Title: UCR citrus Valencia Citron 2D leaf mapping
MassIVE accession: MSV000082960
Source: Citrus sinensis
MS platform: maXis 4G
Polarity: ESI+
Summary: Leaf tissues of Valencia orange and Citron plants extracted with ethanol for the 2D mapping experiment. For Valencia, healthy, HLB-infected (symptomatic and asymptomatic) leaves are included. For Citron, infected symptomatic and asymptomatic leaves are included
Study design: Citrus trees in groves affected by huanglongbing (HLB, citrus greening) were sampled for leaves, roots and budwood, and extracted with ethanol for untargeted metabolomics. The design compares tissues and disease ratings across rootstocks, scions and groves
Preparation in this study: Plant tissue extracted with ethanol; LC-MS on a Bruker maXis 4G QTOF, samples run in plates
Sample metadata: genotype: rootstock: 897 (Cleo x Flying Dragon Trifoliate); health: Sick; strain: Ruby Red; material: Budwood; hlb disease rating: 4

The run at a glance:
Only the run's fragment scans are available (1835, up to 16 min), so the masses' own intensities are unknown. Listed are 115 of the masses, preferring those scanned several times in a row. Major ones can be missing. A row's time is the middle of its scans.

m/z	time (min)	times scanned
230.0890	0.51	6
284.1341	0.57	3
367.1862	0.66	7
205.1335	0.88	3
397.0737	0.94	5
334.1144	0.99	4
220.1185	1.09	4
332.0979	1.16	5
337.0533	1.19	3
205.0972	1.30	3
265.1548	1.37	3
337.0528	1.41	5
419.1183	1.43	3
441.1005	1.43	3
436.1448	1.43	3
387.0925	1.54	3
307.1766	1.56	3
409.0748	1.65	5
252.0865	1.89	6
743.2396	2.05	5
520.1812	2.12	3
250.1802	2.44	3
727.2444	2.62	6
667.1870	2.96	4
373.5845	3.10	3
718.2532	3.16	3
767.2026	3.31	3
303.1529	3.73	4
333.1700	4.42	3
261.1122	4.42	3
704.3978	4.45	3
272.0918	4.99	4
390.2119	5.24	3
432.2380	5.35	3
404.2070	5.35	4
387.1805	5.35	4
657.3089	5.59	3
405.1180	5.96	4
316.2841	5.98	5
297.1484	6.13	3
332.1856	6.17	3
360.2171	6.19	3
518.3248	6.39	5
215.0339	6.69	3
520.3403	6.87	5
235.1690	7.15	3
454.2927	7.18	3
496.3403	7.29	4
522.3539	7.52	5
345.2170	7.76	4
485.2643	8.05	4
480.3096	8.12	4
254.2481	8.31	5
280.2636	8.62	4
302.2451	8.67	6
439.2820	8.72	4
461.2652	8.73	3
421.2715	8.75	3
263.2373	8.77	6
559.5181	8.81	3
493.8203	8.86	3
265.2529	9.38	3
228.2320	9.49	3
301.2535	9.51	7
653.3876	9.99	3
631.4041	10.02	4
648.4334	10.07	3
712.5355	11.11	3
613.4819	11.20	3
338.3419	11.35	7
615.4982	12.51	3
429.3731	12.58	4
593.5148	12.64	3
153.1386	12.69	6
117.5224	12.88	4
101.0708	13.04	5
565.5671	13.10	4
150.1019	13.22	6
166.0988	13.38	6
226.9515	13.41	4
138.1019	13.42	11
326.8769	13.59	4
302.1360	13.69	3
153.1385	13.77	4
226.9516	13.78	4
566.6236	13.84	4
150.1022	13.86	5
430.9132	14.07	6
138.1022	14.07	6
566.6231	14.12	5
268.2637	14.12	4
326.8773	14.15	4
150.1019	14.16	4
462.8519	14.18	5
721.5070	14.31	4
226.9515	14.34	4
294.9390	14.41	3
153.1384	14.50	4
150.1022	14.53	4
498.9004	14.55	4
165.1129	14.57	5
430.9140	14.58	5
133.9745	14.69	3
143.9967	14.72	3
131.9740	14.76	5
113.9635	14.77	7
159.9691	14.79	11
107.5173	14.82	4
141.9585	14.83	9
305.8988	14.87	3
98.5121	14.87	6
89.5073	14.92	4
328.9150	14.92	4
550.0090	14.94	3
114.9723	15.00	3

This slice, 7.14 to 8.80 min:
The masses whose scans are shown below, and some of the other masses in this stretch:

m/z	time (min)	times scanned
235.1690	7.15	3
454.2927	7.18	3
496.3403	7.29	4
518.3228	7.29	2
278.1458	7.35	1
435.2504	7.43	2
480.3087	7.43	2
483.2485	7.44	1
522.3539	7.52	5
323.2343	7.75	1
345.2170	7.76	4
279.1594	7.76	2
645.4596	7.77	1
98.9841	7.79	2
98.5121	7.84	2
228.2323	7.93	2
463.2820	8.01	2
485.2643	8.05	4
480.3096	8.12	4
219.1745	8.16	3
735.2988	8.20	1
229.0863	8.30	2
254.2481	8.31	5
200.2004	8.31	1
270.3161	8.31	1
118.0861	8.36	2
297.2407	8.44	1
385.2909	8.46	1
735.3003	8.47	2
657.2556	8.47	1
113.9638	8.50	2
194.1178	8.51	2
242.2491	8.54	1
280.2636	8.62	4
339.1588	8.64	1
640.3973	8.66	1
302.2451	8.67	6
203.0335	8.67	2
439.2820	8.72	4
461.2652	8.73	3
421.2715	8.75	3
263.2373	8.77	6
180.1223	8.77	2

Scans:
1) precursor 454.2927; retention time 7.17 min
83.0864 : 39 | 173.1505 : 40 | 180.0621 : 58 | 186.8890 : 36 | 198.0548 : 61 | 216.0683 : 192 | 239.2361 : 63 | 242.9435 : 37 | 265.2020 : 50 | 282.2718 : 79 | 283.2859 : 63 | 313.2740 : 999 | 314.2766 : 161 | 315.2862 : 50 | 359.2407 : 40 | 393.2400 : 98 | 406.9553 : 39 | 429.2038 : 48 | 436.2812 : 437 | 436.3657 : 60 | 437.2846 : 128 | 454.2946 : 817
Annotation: Level 3: LPE 16:0 | C21H44NO7P | [M+H]+.
Peak formulas, by exact mass:
  m/z 239.2361 C16H31O+
  m/z 313.2740 C19H37O3+
  m/z 393.2400 C19H38O6P+ (loss of C2H7NO)
  m/z 436.2812 C21H43NO6P+ (loss of H2O)
  m/z 454.2946 precursor

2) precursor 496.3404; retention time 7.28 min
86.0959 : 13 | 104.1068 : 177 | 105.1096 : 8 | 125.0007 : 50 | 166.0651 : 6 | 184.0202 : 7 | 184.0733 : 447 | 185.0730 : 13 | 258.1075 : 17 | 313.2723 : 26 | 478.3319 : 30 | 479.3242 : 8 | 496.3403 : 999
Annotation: Lipid: LPC 16:0 (C24H50NO7P, [M+H]+). The spectrum gives chain length, not branching or attachment site.
Peak formulas, by exact mass:
  m/z 104.1068 C5H14NO+
  m/z 125.0007 C2H6O4P+
  m/z 184.0733 C5H15NO4P+
  m/z 313.2723 C19H37O3+
  m/z 496.3403 precursor

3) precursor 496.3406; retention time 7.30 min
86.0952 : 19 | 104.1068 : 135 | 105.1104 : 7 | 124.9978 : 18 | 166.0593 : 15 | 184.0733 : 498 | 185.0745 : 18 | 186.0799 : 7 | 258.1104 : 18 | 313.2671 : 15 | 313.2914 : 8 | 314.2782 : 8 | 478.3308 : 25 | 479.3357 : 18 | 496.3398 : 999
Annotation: Level 3: LPC 16:0 | C24H50NO7P | [M+H]+.
Peak formulas, by exact mass:
  m/z 104.1068 C5H14NO+
  m/z 184.0733 C5H15NO4P+
  m/z 496.3398 precursor

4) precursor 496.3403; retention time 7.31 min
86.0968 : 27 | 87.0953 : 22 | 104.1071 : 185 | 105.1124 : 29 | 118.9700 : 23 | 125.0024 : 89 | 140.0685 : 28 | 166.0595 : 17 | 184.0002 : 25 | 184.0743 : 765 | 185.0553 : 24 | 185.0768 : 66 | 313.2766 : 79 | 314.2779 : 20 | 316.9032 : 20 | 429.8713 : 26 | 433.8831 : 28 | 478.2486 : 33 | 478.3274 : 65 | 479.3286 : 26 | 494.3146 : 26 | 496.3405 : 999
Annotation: lysophosphatidylcholine; LPC 16:0; C24H50NO7P; [M+H]+.
Peak formulas, by exact mass:
  m/z 104.1071 C5H14NO+
  m/z 313.2766 C22H35N+•
  m/z 478.3274 C24H49NO6P+ (loss of H2O)
  m/z 496.3405 precursor

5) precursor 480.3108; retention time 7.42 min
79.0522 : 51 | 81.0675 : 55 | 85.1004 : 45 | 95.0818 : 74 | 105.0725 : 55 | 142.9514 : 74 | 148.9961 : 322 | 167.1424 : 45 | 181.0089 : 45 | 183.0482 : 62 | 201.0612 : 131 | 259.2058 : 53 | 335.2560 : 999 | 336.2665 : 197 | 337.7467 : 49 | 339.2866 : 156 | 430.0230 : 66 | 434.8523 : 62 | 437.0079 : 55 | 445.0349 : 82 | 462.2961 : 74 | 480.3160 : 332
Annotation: Ion formula probably C30H42NO4+.

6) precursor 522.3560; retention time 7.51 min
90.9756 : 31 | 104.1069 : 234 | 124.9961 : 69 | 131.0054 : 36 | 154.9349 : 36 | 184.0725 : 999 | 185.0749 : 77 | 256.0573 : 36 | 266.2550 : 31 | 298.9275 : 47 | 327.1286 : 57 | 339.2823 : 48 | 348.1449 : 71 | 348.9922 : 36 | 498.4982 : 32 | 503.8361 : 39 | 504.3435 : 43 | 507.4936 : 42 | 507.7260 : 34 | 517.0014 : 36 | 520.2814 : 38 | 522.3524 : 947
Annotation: [M+H]+ of LPC 18:1, C26H52NO7P (rule-based lipid annotation).
Peak formulas, by exact mass:
  m/z 104.1069 C5H14NO+
  m/z 184.0725 C5H15NO4P+
  m/z 504.3435 C26H51NO6P+ (loss of H2O)
  m/z 522.3524 precursor

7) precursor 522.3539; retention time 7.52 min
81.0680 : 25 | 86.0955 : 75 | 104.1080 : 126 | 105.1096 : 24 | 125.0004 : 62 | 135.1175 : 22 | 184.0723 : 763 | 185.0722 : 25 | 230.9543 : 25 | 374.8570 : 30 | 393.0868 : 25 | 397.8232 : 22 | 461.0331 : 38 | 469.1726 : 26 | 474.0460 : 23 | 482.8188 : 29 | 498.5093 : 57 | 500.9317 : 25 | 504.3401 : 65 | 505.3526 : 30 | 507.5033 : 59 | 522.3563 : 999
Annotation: LPC 18:1, C26H52NO7P, [M+H]+; lysophosphatidylcholine by its class-specific fragments.
Peak formulas, by exact mass:
  m/z 86.0955 C5H12N+
  m/z 125.0004 C2H6O4P+
  m/z 184.0723 C5H15NO4P+
  m/z 522.3563 precursor

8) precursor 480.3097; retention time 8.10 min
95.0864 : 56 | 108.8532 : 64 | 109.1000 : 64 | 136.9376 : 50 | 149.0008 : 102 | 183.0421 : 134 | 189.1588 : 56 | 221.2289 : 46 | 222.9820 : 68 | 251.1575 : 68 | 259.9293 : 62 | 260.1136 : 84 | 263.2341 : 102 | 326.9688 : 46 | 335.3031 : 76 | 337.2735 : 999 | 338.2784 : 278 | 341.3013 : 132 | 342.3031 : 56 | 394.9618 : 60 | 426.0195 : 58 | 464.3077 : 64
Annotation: Ion formula probably C23H47NO7P+. Confidence 0.83.
Peak formulas, by exact mass:
  m/z 183.0421 C5H12O5P+
  m/z 337.2735 C21H37O3+
Chance of each structure for C23H43O7P [M+NH4]+:
  CCCCCC=CCC=CCCCCCCCC(=O)OCC(O)COP(=O)(O)OCC: 0.38
  something else: 0.62

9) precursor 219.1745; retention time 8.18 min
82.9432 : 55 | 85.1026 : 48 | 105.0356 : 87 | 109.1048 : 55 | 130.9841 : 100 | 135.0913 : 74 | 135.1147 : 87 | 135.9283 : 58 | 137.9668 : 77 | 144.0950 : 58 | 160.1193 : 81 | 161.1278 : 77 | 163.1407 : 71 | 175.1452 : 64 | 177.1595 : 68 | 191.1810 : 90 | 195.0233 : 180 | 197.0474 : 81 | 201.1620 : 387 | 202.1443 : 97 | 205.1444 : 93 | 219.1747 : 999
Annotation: Ion formula C15H23O+; adduct and structure open. This scan alone may not settle the call.

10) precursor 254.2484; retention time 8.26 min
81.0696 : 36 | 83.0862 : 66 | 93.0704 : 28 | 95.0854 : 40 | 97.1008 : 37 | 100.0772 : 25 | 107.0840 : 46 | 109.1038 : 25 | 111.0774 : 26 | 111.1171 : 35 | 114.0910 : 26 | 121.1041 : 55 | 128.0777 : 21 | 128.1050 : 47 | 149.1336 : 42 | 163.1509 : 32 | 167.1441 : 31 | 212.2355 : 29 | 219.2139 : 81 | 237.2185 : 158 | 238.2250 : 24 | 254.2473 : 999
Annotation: Ion formula probably C16H32NO+.

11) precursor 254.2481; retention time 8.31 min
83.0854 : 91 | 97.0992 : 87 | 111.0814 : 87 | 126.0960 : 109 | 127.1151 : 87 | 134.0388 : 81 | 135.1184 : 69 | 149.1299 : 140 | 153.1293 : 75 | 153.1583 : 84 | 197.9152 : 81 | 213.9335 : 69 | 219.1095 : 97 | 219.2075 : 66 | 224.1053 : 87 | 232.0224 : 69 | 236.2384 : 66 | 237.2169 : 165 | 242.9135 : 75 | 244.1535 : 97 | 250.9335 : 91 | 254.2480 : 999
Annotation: Ion formula probably C16H32NO+.

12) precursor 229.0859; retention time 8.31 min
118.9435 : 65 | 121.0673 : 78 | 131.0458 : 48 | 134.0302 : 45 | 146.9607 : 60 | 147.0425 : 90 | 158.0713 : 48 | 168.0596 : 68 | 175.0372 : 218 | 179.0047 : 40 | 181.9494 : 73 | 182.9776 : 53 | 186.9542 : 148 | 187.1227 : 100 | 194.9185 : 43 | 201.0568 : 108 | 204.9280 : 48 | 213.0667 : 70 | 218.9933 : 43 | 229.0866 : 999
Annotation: Ion formula C14H13O3+; adduct and structure open. This scan alone may not settle the call.

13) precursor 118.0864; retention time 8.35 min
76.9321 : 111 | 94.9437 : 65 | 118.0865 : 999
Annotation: Ion formula probably C5H12NO2+. This scan alone may not settle the call.

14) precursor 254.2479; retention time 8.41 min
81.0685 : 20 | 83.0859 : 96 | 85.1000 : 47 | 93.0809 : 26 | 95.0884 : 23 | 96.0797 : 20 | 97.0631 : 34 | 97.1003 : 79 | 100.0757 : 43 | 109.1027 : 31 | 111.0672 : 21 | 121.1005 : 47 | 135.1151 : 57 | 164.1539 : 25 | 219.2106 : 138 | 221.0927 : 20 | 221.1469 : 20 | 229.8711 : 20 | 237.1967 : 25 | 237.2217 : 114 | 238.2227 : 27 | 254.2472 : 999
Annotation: A weak lead: FA 16:1 amide, C16H31NO, [M+H]+. Confidence 0.58.
Peak formulas, by exact mass:
  m/z 83.0859 C6H11+
  m/z 96.0797 C6H10N+
  m/z 97.1003 C7H13+
  m/z 100.0757 C5H10NO+
  m/z 121.1005 C9H13+
  m/z 219.2106 C16H27+ (loss of H2O + NH3)
  m/z 237.2217 C16H29O+ (loss of NH3)
  m/z 254.2472 precursor

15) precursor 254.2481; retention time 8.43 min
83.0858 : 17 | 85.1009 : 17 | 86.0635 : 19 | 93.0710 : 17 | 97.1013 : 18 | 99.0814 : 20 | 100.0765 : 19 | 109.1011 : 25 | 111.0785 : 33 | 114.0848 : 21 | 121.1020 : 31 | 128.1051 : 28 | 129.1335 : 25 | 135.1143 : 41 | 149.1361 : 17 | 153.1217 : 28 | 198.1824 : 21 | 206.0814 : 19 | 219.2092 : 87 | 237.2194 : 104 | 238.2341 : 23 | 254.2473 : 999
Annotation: Ion formula probably C16H32NO+.

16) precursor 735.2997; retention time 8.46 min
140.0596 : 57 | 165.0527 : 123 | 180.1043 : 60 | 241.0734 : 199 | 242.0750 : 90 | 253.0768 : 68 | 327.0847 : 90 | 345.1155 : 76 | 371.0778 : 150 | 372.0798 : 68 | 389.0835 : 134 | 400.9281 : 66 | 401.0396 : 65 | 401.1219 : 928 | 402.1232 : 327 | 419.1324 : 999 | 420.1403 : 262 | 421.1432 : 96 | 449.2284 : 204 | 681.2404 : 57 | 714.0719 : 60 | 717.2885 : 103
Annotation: Losses from the precursor: H2O to 717.2885.

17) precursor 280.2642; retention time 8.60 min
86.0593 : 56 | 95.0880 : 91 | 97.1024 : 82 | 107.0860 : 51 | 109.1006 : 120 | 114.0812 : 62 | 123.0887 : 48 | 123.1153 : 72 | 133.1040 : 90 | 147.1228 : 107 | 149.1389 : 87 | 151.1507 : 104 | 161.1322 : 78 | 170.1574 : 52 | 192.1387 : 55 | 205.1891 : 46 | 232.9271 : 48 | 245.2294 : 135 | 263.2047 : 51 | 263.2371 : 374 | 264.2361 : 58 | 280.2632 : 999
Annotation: A weak lead: FA 18:2 amide, C18H33NO, [M+H]+.

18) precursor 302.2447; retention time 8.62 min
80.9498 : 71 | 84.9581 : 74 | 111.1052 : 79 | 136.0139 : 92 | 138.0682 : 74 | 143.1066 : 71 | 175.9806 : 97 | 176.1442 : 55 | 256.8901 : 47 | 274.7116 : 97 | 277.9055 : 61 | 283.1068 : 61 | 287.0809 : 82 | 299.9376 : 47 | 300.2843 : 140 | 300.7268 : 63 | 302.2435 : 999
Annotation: Comes out with scan 17, and together they fit one molecule, C18H33NO, as [M+H]+ there and [M+Na]+ here. So this ion is probably C18H33NNaO+.

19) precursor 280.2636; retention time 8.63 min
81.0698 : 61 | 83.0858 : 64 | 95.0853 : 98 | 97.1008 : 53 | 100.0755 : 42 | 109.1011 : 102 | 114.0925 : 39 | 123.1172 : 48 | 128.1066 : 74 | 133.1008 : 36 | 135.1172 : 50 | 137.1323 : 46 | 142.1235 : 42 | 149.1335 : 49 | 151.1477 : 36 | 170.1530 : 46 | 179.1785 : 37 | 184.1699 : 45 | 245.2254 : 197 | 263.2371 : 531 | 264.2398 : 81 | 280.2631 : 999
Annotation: A weak lead: FA 18:2 amide, C18H33NO, [M+H]+. Confidence 0.63.
Peak formulas, by exact mass:
  m/z 81.0698 C6H9+
  m/z 83.0858 C6H11+
  m/z 95.0853 C7H11+
  m/z 97.1008 C7H13+
  m/z 100.0755 C5H10NO+
  m/z 109.1011 C8H13+
  m/z 123.1172 C9H15+
  m/z 128.1066 C7H14NO+
  m/z 133.1008 C10H13+
  m/z 135.1172 C10H15+
  m/z 137.1323 C10H17+
  m/z 151.1477 C11H19+
  m/z 170.1530 C10H20NO+
  m/z 179.1785 C13H23+
  m/z 184.1699 C11H22NO+ (loss of C7H12)
  m/z 245.2254 C18H29+ (loss of H2O + NH3)
  m/z 263.2371 C18H31O+ (loss of NH3)
  m/z 280.2631 precursor

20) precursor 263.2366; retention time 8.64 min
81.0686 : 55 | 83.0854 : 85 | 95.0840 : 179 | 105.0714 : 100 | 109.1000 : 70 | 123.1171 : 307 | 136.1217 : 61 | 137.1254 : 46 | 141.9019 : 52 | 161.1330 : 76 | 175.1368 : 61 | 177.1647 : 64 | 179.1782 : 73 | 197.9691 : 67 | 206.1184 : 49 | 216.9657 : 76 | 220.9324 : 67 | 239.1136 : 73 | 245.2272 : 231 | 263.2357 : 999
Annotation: Ion formula C18H31O+; adduct and structure open.

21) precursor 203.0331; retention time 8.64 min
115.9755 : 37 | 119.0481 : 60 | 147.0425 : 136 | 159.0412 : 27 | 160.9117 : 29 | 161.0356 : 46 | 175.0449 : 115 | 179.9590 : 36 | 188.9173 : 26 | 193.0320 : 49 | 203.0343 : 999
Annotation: Ion formula C11H7O4+; adduct and structure open. This scan alone may not settle the call.

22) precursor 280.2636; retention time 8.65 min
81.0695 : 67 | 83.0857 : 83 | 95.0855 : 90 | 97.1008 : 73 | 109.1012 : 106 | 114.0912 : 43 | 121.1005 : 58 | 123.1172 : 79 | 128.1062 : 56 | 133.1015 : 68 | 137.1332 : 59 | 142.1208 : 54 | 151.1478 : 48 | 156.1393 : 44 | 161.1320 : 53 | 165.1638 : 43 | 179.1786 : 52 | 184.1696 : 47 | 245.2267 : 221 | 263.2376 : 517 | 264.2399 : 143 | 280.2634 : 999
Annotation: A weak lead: FA 18:2 amide, C18H33NO, [M+H]+. Confidence 0.69.
Peak formulas, by exact mass:
  m/z 81.0695 C6H9+
  m/z 83.0857 C6H11+
  m/z 95.0855 C7H11+
  m/z 97.1008 C7H13+
  m/z 109.1012 C8H13+
  m/z 114.0912 C6H12NO+
  m/z 121.1005 C9H13+
  m/z 123.1172 C9H15+
  m/z 128.1062 C7H14NO+
  m/z 133.1015 C10H13+
  m/z 137.1332 C10H17+
  m/z 151.1478 C11H19+
  m/z 165.1638 C12H21+
  m/z 179.1786 C13H23+
  m/z 184.1696 C11H22NO+ (loss of C7H12)
  m/z 245.2267 C18H29+ (loss of H2O + NH3)
  m/z 263.2376 C18H31O+ (loss of NH3)
  m/z 280.2634 precursor

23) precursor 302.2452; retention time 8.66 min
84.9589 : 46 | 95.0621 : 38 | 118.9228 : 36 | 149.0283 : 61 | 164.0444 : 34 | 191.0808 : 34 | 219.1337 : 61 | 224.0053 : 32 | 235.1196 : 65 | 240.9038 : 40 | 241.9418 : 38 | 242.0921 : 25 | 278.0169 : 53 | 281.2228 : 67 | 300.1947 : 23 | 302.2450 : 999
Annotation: Comes out with scan 17, and the two masses fit one molecule, C18H33NO, as [M+H]+ there and [M+Na]+ here. That would make the ion C18H33NNaO+.

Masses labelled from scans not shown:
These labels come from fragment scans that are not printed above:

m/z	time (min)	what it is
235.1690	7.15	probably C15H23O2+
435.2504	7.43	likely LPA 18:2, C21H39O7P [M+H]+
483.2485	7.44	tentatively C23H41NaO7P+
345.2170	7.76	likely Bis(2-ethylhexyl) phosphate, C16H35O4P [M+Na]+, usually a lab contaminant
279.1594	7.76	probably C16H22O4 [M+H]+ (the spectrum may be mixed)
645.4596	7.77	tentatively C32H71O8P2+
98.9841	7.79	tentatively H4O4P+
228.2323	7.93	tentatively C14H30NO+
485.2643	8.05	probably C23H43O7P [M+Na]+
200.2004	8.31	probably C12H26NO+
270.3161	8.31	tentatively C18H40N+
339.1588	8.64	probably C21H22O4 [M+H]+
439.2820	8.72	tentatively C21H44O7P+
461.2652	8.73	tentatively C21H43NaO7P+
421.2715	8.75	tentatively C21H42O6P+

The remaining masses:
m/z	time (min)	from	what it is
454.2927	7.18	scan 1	LPE 16:0, C21H44NO7P [M+H]+
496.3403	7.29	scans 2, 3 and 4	LPC 16:0, C24H50NO7P [M+H]+
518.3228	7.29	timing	probably [M+Na]+ of the molecule that gives 496.3403 (LPC 16:0)
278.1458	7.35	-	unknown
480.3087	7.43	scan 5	tentatively C30H42NO4+
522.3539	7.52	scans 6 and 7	LPC 18:1, C26H52NO7P [M+H]+
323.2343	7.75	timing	probably [M+H]+ of the molecule that gives 345.2170 (likely Bis(2-ethylhexyl) phosphate), usually a lab contaminant
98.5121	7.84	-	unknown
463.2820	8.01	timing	probably [M+H]+ of the molecule that gives 485.2643 (C23H43O7P)
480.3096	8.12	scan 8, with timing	probably [M+NH4]+ of the molecule that gives 485.2643 (C23H43O7P)
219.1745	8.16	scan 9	probably C15H23O+
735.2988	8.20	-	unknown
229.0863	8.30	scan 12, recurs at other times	probably C14H13O3+ (perhaps background, or a peak's tail)
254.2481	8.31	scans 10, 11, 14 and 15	tentatively FA 16:1 amide, C16H31NO [M+H]+
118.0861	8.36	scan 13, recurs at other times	tentatively C5H12NO2+ (perhaps background, or a peak's tail)
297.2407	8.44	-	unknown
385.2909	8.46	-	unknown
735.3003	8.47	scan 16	unknown
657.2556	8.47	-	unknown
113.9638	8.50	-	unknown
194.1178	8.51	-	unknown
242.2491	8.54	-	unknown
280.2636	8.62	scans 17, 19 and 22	tentatively FA 18:2 amide, C18H33NO [M+H]+
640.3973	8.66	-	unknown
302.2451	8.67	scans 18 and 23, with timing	probably [M+Na]+ of the molecule that gives 280.2636 (tentatively FA 18:2 amide)
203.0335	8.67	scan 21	probably C11H7O4+
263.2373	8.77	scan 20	probably C18H31O+
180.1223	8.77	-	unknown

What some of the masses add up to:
- At 7.29 min, 2 masses probably come from one molecule, LPC 16:0 (C24H50NO7P): 496.3403 [M+H]+ and 518.3228 [M+Na]+.
- At 7.76 min, 2 masses probably come from one molecule, likely Bis(2-ethylhexyl) phosphate (C16H35O4P), usually a lab contaminant: 345.2170 [M+Na]+ and 323.2343 [M+H]+.
- At 8.05 min, 3 masses probably come from one molecule, C23H43O7P: 485.2643 [M+Na]+, 463.2820 [M+H]+ and 480.3096 [M+NH4]+.
- At 8.62 min, 2 masses probably come from one molecule, tentatively FA 18:2 amide (C18H33NO): 280.2636 [M+H]+ and 302.2451 [M+Na]+.